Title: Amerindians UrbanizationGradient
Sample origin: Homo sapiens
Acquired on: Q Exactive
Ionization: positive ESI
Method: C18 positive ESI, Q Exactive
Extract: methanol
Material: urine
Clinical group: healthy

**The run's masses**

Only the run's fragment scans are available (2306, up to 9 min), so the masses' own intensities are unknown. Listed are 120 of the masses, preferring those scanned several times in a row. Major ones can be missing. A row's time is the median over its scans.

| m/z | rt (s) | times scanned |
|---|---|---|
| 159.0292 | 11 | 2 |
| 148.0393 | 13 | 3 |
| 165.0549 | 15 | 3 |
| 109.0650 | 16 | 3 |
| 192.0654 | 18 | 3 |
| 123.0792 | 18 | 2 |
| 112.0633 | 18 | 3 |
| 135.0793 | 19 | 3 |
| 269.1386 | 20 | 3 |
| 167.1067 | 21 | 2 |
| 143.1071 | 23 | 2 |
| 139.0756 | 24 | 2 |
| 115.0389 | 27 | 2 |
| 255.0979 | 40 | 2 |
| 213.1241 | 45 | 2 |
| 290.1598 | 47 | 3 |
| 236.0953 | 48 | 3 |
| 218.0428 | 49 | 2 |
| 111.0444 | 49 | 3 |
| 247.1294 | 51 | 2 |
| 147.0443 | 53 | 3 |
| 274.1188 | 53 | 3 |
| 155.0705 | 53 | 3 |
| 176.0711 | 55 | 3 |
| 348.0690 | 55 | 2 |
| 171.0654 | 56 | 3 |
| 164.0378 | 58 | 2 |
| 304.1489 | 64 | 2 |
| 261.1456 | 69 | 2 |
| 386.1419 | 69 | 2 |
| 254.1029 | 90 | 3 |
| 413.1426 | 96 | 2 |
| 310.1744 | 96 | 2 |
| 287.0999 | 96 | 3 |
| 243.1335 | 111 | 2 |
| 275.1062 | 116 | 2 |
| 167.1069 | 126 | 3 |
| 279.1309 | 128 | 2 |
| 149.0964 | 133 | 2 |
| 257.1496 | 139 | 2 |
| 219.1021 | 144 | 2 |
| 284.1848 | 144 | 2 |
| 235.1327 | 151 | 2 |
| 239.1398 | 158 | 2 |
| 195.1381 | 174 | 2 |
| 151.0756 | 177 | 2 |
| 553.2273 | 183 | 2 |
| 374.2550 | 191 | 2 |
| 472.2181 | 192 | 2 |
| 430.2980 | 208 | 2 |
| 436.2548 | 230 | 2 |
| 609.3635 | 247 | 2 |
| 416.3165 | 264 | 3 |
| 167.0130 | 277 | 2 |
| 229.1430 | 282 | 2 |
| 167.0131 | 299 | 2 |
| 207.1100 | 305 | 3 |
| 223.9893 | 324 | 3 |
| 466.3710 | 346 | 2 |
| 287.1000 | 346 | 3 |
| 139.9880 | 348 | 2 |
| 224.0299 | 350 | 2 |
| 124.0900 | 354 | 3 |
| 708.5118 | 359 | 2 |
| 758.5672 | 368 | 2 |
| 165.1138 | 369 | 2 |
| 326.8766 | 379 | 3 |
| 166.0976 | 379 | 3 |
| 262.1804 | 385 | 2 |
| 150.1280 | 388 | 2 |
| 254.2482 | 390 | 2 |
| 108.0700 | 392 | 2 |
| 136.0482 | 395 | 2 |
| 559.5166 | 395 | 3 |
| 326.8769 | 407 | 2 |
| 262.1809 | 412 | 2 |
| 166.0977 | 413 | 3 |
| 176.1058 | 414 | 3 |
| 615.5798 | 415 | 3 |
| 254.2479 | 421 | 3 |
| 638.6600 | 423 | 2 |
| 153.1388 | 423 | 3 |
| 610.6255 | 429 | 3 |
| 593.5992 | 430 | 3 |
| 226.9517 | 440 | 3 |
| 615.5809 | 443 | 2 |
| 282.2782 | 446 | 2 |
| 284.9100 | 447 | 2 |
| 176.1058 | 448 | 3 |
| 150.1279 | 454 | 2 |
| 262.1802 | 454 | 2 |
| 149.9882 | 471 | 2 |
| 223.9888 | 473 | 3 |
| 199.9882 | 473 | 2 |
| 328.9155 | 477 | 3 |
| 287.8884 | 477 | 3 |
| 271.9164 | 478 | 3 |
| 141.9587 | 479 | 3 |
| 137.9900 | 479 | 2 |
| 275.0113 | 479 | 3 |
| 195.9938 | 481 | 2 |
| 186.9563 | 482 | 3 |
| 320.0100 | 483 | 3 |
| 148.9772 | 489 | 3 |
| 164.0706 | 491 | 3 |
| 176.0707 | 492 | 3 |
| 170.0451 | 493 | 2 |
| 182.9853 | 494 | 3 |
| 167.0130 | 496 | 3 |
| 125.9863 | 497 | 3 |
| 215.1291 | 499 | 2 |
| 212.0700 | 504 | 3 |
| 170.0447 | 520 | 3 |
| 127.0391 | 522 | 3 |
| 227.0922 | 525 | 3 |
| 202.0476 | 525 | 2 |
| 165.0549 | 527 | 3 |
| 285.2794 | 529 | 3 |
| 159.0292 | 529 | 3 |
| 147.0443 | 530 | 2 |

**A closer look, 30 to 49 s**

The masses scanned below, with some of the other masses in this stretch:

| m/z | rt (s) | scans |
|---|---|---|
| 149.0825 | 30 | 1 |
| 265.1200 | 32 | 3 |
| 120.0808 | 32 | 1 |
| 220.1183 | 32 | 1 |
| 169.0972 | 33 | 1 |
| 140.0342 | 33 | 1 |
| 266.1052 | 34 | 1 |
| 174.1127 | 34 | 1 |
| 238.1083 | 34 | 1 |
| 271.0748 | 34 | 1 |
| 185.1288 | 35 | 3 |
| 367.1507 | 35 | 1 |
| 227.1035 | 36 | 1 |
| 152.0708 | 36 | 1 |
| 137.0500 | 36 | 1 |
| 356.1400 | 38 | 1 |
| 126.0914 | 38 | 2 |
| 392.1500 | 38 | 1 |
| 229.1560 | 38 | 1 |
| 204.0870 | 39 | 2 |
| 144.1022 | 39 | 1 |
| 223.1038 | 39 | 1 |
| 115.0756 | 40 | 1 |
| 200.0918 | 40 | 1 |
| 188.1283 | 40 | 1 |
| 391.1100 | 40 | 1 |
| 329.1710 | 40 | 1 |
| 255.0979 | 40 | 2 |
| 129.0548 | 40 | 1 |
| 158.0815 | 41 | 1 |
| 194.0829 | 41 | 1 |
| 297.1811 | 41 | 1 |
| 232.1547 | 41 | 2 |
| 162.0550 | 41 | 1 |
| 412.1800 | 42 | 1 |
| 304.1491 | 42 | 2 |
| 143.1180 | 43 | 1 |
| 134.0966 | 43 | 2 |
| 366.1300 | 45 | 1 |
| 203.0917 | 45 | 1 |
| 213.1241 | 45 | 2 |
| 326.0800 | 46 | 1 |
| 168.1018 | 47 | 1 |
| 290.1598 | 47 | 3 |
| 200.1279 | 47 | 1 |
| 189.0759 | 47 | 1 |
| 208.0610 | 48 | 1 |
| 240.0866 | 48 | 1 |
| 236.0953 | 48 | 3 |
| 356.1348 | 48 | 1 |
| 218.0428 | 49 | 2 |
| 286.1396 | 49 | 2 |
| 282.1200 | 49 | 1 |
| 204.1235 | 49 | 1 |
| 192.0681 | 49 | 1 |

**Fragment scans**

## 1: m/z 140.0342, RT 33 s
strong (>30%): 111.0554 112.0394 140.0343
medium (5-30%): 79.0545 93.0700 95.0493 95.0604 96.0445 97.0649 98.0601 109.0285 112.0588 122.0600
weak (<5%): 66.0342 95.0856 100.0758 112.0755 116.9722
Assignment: C6H6NO3+; most likely C6H5NO3 as [M+H]+. No structure assigned.

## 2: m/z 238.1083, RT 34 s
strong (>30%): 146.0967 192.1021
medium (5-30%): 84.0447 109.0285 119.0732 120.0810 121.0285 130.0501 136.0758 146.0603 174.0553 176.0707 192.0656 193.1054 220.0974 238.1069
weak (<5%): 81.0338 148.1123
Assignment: C12H16NO4+; most likely C12H15NO4 as [M+H]+. No structure assigned. (p = 0.95).
Fragment ions:
  81.0338: C5H5O+
  84.0447: C4H6NO+
  109.0285: C6H5O2+
  120.0810: C8H10N+
  121.0285: C7H5O2+
  130.0501: C5H8NO3+
  136.0758: C8H10NO+
  146.0603: C9H8NO+ (C3H8O3 lost)
  146.0967: C10H12N+ (C2H4O4 lost)
  148.1123: C10H14N+ (C2H2O4 lost)
  174.0553: C10H8NO2+
  176.0707: C10H10NO2+ (C2H6O2 lost)
  192.0656: C10H10NO3+ (C2H6O lost)
  192.1021: C11H14NO2+ (CH2O2 lost)
  220.0974: C12H14NO3+ (H2O lost)
  238.1069: C12H16NO4+ (precursor)

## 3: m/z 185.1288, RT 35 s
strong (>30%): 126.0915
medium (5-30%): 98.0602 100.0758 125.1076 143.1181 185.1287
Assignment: Ion formula C9H17N2O2+; adduct and structure open. (p = 1.00).
Fragment ions:
  98.0602: C5H8NO+ (C4H9NO lost)
  100.0758: C5H10NO+ (C4H7NO lost)
  125.1076: C7H13N2+ (C2H4O2 lost)
  126.0915: C7H12NO+ (C2H5NO lost)
  143.1181: C7H15N2O+ (C2H2O lost)
  185.1287: C9H17N2O2+ (precursor)

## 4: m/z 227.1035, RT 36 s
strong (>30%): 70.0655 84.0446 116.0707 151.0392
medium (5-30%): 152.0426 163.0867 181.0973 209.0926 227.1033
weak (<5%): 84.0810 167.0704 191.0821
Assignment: C10H14N2O4, [M+H]+: PyroGlu-Pro or an isomer (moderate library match). O=C1CCC(C(=O)N2CCCC2C(=O)O)N1.
Fragment ions:
  70.0655: C4H8N+
  84.0446: C4H6NO+
  84.0810: C5H10N+
  116.0707: C5H10NO2+
  167.0704: C9H11O3+ (CH4N2O lost)
  181.0973: C9H13N2O2+ (CH2O2 lost)
  209.0926: C10H13N2O3+ (H2O lost)
  227.1033: C10H15N2O4+ (precursor)

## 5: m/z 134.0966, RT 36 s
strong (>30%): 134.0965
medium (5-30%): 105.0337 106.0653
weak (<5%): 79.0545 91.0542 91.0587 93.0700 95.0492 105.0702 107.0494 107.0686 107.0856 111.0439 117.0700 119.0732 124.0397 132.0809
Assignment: Ion formula C9H12N+; adduct and structure open. (p = 1.00).
Fragment ions:
  79.0545: C6H7+ (C3H5N lost)
  91.0542: C7H7+ (C2H5N lost)
  93.0700: C7H9+ (C2H3N lost)
  105.0702: C8H9+ (CH3N lost)
  106.0653: C7H8N+ (C2H4 lost)
  107.0856: C8H11+ (HCN lost)
  117.0700: C9H9+ (NH3 lost)
  134.0965: C9H12N+ (precursor)

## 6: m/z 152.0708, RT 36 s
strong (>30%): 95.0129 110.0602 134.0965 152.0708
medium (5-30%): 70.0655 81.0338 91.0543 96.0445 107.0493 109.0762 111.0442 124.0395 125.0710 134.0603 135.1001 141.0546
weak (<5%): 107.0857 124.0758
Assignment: Ion formula C8H10NO2+; adduct and structure open. (p = 1.00).
Fragment ions:
  70.0655: C4H8N+ (C4H2O2 lost)
  81.0338: C5H5O+ (C3H5NO lost)
  91.0543: C7H7+ (CH3NO2 lost)
  95.0129: C5H3O2+ (C3H7N lost)
  96.0445: C5H6NO+ (C3H4O lost)
  107.0493: C7H7O+ (CH3NO lost)
  110.0602: C6H8NO+ (C2H2O lost)
  111.0442: C6H7O2+ (C2H3N lost)
  124.0395: C6H6NO2+ (C2H4 lost)
  124.0758: C7H10NO+ (CO lost)
  134.0603: C8H8NO+ (H2O lost)
  152.0708: C8H10NO2+ (precursor)

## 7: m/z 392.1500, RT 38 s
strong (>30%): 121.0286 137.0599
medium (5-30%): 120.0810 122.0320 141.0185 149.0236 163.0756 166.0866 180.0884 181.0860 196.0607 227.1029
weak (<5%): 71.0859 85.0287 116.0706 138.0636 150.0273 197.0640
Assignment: Fragments with one fitting formula: 120.0810 C8H10N+. Possible markers: 120.0810 (phenylalanine immonium). Candidate ion formulas, none certain: C15H26N3O7S+ 0.08.

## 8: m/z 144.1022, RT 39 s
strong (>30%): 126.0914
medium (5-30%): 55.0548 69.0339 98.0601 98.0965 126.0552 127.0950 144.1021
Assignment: Ion formula C7H14NO2+; adduct and structure open. (p = 1.00).
Fragment ions:
  55.0548: C4H7+ (C3H7NO2 lost)
  69.0339: C4H5O+ (C3H9NO lost)
  98.0601: C5H8NO+ (C2H6O lost)
  98.0965: C6H12N+ (CH2O2 lost)
  126.0914: C7H12NO+ (H2O lost)
  144.1021: C7H14NO2+ (precursor)

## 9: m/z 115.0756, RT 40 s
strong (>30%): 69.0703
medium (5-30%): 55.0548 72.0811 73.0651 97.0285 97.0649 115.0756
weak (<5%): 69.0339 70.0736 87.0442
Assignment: C6H11O2+; most likely C6H10O2 as [M+H]+. No structure assigned. (p = 0.97). Likely class: Lactones.
Fragment ions:
  55.0548: C4H7+ (C2H4O2 lost)
  69.0703: C5H9+ (CH2O2 lost)
  73.0651: C4H9O+ (C2H2O lost)
  87.0442: C4H7O2+ (C2H4 lost)
  97.0649: C6H9O+ (H2O lost)
  115.0756: C6H11O2+ (precursor)

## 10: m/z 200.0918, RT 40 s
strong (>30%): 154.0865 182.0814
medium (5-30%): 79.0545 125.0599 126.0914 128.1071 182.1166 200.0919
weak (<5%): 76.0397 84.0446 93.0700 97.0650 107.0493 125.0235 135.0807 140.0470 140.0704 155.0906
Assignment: Ion formula C9H14NO4+; adduct and structure open. (p = 0.99).
Fragment ions:
  79.0545: C6H7+
  125.0599: C7H9O2+ (C2H5NO2 lost)
  126.0914: C7H12NO+ (C2H2O3 lost)
  128.1071: C7H14NO+ (C2O3 lost)
  154.0865: C8H12NO2+ (CH2O2 lost)
  182.0814: C9H12NO3+ (H2O lost)
  200.0919: C9H14NO4+ (precursor)

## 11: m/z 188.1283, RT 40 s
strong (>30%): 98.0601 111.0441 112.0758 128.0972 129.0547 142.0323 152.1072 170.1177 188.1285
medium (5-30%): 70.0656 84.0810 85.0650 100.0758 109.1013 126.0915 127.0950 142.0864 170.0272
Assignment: Ion formula C9H18NO3+; adduct and structure open. (p = 0.98).
Fragment ions:
  70.0656: C4H8N+
  84.0810: C5H10N+
  85.0650: C5H9O+
  98.0601: C5H8NO+ (C4H10O2 lost)
  100.0758: C5H10NO+ (C4H8O2 lost)
  109.1013: C8H13+ (CH5NO3 lost)
  111.0441: C6H7O2+
  112.0758: C6H10NO+ (C3H8O2 lost)
  126.0915: C7H12NO+ (C2H6O2 lost)
  129.0547: C6H9O3+ (C3H9N lost)
  142.0864: C7H12NO2+ (C2H6O lost)
  152.1072: C9H14NO+ (2 H2O lost)
  170.1177: C9H16NO2+ (H2O lost)
  188.1285: C9H18NO3+ (precursor)

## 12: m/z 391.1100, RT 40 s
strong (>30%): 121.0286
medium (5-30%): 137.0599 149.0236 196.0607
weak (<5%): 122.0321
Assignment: Candidate ion formulas, none certain: C13H19N4O10+ 0.51. The first would be C13H18N4O10 as [M+H]+. Under C13H19N4O10+: assigned ions: 196.0607 C9H10NO4+, 149.0236 C8H5O3+, 137.0599 C8H9O2+, 121.0286 C7H5O2+.

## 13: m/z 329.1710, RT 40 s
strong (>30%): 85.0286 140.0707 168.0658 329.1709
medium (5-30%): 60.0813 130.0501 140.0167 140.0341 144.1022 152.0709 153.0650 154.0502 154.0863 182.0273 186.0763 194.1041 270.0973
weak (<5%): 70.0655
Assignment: C15H25N2O6+; most likely C15H24N2O6 as [M+H]+. No structure assigned. (p = 0.81).
Fragment ions:
  60.0813: C3H10N+
  70.0655: C4H8N+
  85.0286: C4H5O2+
  130.0501: C5H8NO3+
  140.0341: C6H6NO3+
  140.0707: C7H10NO2+
  144.1022: C7H14NO2+
  152.0709: C8H10NO2+
  154.0502: C7H8NO3+
  154.0863: C8H12NO2+
  168.0658: C8H10NO3+
  186.0763: C8H12NO4+
  270.0973: C12H16NO6+ (C3H9N lost)
  329.1709: C15H25N2O6+ (precursor)

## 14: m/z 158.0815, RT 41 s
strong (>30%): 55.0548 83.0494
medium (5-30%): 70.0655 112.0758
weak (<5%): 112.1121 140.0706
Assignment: Ion formula C7H12NO3+; adduct and structure open. (p = 1.00).
Fragment ions:
  55.0548: C4H7+
  70.0655: C4H8N+ (C3H4O3 lost)
  83.0494: C5H7O+ (C2H5NO2 lost)
  112.0758: C6H10NO+ (CH2O2 lost)

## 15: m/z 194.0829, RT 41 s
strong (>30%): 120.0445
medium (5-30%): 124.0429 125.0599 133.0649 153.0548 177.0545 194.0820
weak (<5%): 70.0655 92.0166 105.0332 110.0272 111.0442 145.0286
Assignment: Fragments with one fitting formula: 153.0548 C8H9O3+, 125.0599 C7H9O2+.

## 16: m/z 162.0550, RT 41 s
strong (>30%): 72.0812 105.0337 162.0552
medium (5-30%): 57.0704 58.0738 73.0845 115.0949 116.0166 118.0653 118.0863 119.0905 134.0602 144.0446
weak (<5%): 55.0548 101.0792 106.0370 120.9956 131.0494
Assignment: Ion formula C9H8NO2+; adduct and structure open. (p = 0.91).
Candidates for C9H9NO3 [M+H-H2O]+, with the chance of each:
  Hippuric acid, O=C(O)CNC(=O)c1ccccc1, p=0.11
  other, p=0.89
Fragment ions:
  105.0337: C7H5O+ (C2H3NO lost)
  118.0653: C8H8N+ (CO2 lost)
  134.0602: C8H8NO+ (CO lost)
  144.0446: C9H6NO+ (H2O lost)
  162.0552: C9H8NO2+ (precursor)

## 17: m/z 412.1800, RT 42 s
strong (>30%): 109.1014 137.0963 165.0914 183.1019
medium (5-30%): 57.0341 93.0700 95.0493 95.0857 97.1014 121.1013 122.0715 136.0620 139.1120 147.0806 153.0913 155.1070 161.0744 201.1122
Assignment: Fragments with one fitting formula: 155.1070 C9H15O2+, 139.1120 C9H15O+, 137.0963 C9H13O+, 136.0620 C5H6N5+, 122.0715 C6H8N3+, 121.1013 C9H13+, 109.1014 C8H13+, 97.1014 C7H13+, 95.0857 C7H11+, 95.0493 C6H7O+, 93.0700 C7H9+, 57.0341 C3H5O+.

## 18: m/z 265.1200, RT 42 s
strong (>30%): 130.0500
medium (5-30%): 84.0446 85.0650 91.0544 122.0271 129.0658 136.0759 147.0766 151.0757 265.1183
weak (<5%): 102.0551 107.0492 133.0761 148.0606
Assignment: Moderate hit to Phenylacetylglutamine, NC(=O)CCC(NC(=O)Cc1ccccc1)C(=O)O; C13H16N2O4 as [M+H]+. The formula is firmer than the structure.
Fragment ions:
  84.0446: C4H6NO+
  91.0544: C7H7+
  102.0551: C4H8NO2+
  129.0658: C5H9N2O2+
  130.0500: C5H8NO3+
  136.0759: C8H10NO+
  147.0766: C5H11N2O3+
  265.1183: C13H17N2O4+ (precursor)

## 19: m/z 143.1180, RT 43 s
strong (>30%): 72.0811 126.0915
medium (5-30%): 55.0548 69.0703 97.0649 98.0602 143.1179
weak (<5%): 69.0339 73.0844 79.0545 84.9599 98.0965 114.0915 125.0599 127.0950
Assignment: Ion formula C7H15N2O+; adduct and structure open. (p = 1.00).
Fragment ions:
  55.0548: C4H7+ (C3H8N2O lost)
  69.0339: C4H5O+ (C3H10N2 lost)
  69.0703: C5H9+ (C2H6N2O lost)
  72.0811: C4H10N+ (C3H5NO lost)
  97.0649: C6H9O+ (CH6N2 lost)
  98.0602: C5H8NO+ (C2H7N lost)
  114.0915: C6H12NO+ (CH3N lost)
  126.0915: C7H12NO+ (NH3 lost)
  143.1179: C7H15N2O+ (precursor)

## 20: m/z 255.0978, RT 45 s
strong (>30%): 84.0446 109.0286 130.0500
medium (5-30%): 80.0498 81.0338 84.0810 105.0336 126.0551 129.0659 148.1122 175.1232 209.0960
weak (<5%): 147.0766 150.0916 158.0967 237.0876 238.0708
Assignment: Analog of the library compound (CC=CC=CC(=O)NC(CCC(N)=O)C(=O)O); mass difference +13.9793, +O -H2. That gives C11H14N2O5 ([M+H]+). The formula is firmer than the structure.
Fragment ions:
  81.0338: C5H5O+
  84.0446: C4H6NO+
  105.0336: C7H5O+
  109.0286: C6H5O2+
  126.0551: C6H8NO2+
  129.0659: C5H9N2O2+
  130.0500: C5H8NO3+
  147.0766: C5H11N2O3+
  238.0708: C11H12NO5+ (NH3 lost)

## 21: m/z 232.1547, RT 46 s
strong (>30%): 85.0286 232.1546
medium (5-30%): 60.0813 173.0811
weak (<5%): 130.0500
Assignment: Ion formula C11H22NO4+; adduct and structure open. (p = 1.00). Likely class: Fatty Acyls.
Fragment ions:
  60.0813: C3H10N+
  85.0286: C4H5O2+
  173.0811: C8H13O4+ (C3H9N lost)
  232.1546: C11H22NO4+ (precursor)

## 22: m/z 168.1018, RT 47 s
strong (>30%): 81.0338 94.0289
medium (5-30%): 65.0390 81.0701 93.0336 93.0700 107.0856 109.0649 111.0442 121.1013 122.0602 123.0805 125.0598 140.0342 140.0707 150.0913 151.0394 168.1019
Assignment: Ion formula C9H14NO2+; adduct and structure open. (p = 0.98).
Fragment ions:
  65.0390: C5H5+
  81.0338: C5H5O+ (C4H9NO lost)
  81.0701: C6H9+ (C3H5NO2 lost)
  93.0336: C6H5O+ (C3H9NO lost)
  93.0700: C7H9+ (C2H5NO2 lost)
  94.0289: C5H4NO+ (C4H10O lost)
  107.0856: C8H11+ (CH3NO2 lost)
  109.0649: C7H9O+ (C2H5NO lost)
  111.0442: C6H7O2+ (C3H7N lost)
  122.0602: C7H8NO+ (C2H6O lost)
  123.0805: C8H11O+ (CH3NO lost)
  125.0598: C7H9O2+ (C2H5N lost)
  140.0707: C7H10NO2+ (C2H4 lost)
  150.0913: C9H12NO+ (H2O lost)
  168.1019: C9H14NO2+ (precursor)

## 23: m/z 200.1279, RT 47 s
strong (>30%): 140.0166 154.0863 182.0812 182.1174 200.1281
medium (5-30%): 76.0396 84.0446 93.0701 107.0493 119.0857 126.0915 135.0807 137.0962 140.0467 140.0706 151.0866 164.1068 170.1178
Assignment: Ion formula C10H18NO3+; adduct and structure open. (p = 0.99).
Fragment ions:
  76.0396: C2H6NO2+
  84.0446: C4H6NO+
  93.0701: C7H9+
  107.0493: C7H7O+
  119.0857: C9H11+
  126.0915: C7H12NO+ (C3H6O2 lost)
  135.0807: C9H11O+
  137.0962: C9H13O+ (CH5NO2 lost)
  140.0467: C7H8O3+•
  140.0706: C7H10NO2+ (C3H8O lost)
  154.0863: C8H12NO2+ (C2H6O lost)
  164.1068: C10H14NO+ (2 H2O lost)
  170.1178: C9H16NO2+ (CH2O lost)
  182.1174: C10H16NO2+ (H2O lost)
  200.1281: C10H18NO3+ (precursor)

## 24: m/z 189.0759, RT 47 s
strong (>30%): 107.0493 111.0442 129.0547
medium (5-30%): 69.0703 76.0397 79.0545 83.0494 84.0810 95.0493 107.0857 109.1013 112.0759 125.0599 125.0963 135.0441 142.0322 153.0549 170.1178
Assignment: Ion formula C8H13O5+; adduct and structure open. (p = 0.99).
Fragment ions:
  69.0703: C5H9+
  79.0545: C6H7+
  83.0494: C5H7O+
  95.0493: C6H7O+ (C2H6O4 lost)
  107.0493: C7H7O+
  111.0442: C6H7O2+ (C2H6O3 lost)
  125.0599: C7H9O2+ (CH2O2 + H2O lost)
  129.0547: C6H9O3+ (C2H4O2 lost)
  135.0441: C8H7O2+ (3 H2O lost)
  153.0549: C8H9O3+ (2 H2O lost)

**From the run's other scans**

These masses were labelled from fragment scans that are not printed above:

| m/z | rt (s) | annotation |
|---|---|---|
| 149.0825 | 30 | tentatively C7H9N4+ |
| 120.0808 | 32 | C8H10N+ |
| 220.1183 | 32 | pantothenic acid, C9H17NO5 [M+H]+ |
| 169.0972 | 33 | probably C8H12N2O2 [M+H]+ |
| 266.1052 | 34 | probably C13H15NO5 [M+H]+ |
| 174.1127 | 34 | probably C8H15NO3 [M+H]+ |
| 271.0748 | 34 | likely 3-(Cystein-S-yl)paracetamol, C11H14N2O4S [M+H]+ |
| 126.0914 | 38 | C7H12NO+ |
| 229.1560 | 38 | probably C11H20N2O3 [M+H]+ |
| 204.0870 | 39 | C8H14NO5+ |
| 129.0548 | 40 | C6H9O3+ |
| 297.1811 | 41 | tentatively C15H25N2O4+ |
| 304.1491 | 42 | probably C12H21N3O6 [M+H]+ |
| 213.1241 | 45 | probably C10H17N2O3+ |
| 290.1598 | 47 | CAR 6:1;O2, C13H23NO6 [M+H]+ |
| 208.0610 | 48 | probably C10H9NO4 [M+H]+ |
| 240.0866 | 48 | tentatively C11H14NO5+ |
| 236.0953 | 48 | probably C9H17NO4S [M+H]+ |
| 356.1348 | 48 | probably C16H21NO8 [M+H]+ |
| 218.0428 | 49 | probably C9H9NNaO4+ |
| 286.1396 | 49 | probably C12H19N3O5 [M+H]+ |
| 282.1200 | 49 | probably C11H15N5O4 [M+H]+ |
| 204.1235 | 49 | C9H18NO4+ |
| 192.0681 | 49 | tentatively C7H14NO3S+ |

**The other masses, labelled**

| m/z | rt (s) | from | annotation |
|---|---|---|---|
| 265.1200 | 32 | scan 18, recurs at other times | tentatively Phenylacetylglutamine or an isomer, C13H16N2O4 [M+H]+ (perhaps background, or a peak's tail) |
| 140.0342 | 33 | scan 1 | probably C6H5NO3 [M+H]+ |
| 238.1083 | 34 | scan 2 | probably C12H15NO4 [M+H]+ |
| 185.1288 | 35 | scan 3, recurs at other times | C9H17N2O2+ (perhaps background, or a peak's tail) |
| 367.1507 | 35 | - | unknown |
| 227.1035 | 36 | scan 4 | tentatively PyroGlu-Pro or an isomer, C10H14N2O4 [M+H]+ |
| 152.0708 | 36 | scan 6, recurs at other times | C8H10NO2+ (perhaps background, or a peak's tail) |
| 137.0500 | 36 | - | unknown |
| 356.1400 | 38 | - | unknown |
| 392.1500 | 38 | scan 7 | unknown |
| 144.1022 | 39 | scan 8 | C7H14NO2+ |
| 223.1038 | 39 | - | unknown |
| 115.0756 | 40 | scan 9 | probably C6H10O2 [M+H]+ |
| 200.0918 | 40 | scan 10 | C9H14NO4+ |
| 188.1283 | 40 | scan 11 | C9H18NO3+ |
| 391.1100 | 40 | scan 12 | unknown |
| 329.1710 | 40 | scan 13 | probably C15H24N2O6 [M+H]+ |
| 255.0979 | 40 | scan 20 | probably C11H14N2O5 [M+H]+ |
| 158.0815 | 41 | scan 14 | C7H12NO3+ |
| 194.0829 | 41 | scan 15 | unknown |
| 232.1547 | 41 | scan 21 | C11H22NO4+ |
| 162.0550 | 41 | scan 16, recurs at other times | C9H8NO2+ (perhaps background, or a peak's tail) |
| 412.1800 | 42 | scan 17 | unknown |
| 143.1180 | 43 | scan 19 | C7H15N2O+ |
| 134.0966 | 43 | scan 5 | C9H12N+ |
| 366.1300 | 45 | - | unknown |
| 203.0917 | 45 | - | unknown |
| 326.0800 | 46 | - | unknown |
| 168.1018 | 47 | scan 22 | C9H14NO2+ |
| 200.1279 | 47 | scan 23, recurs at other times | C10H18NO3+ (perhaps background, or a peak's tail) |
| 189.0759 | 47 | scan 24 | C8H13O5+ |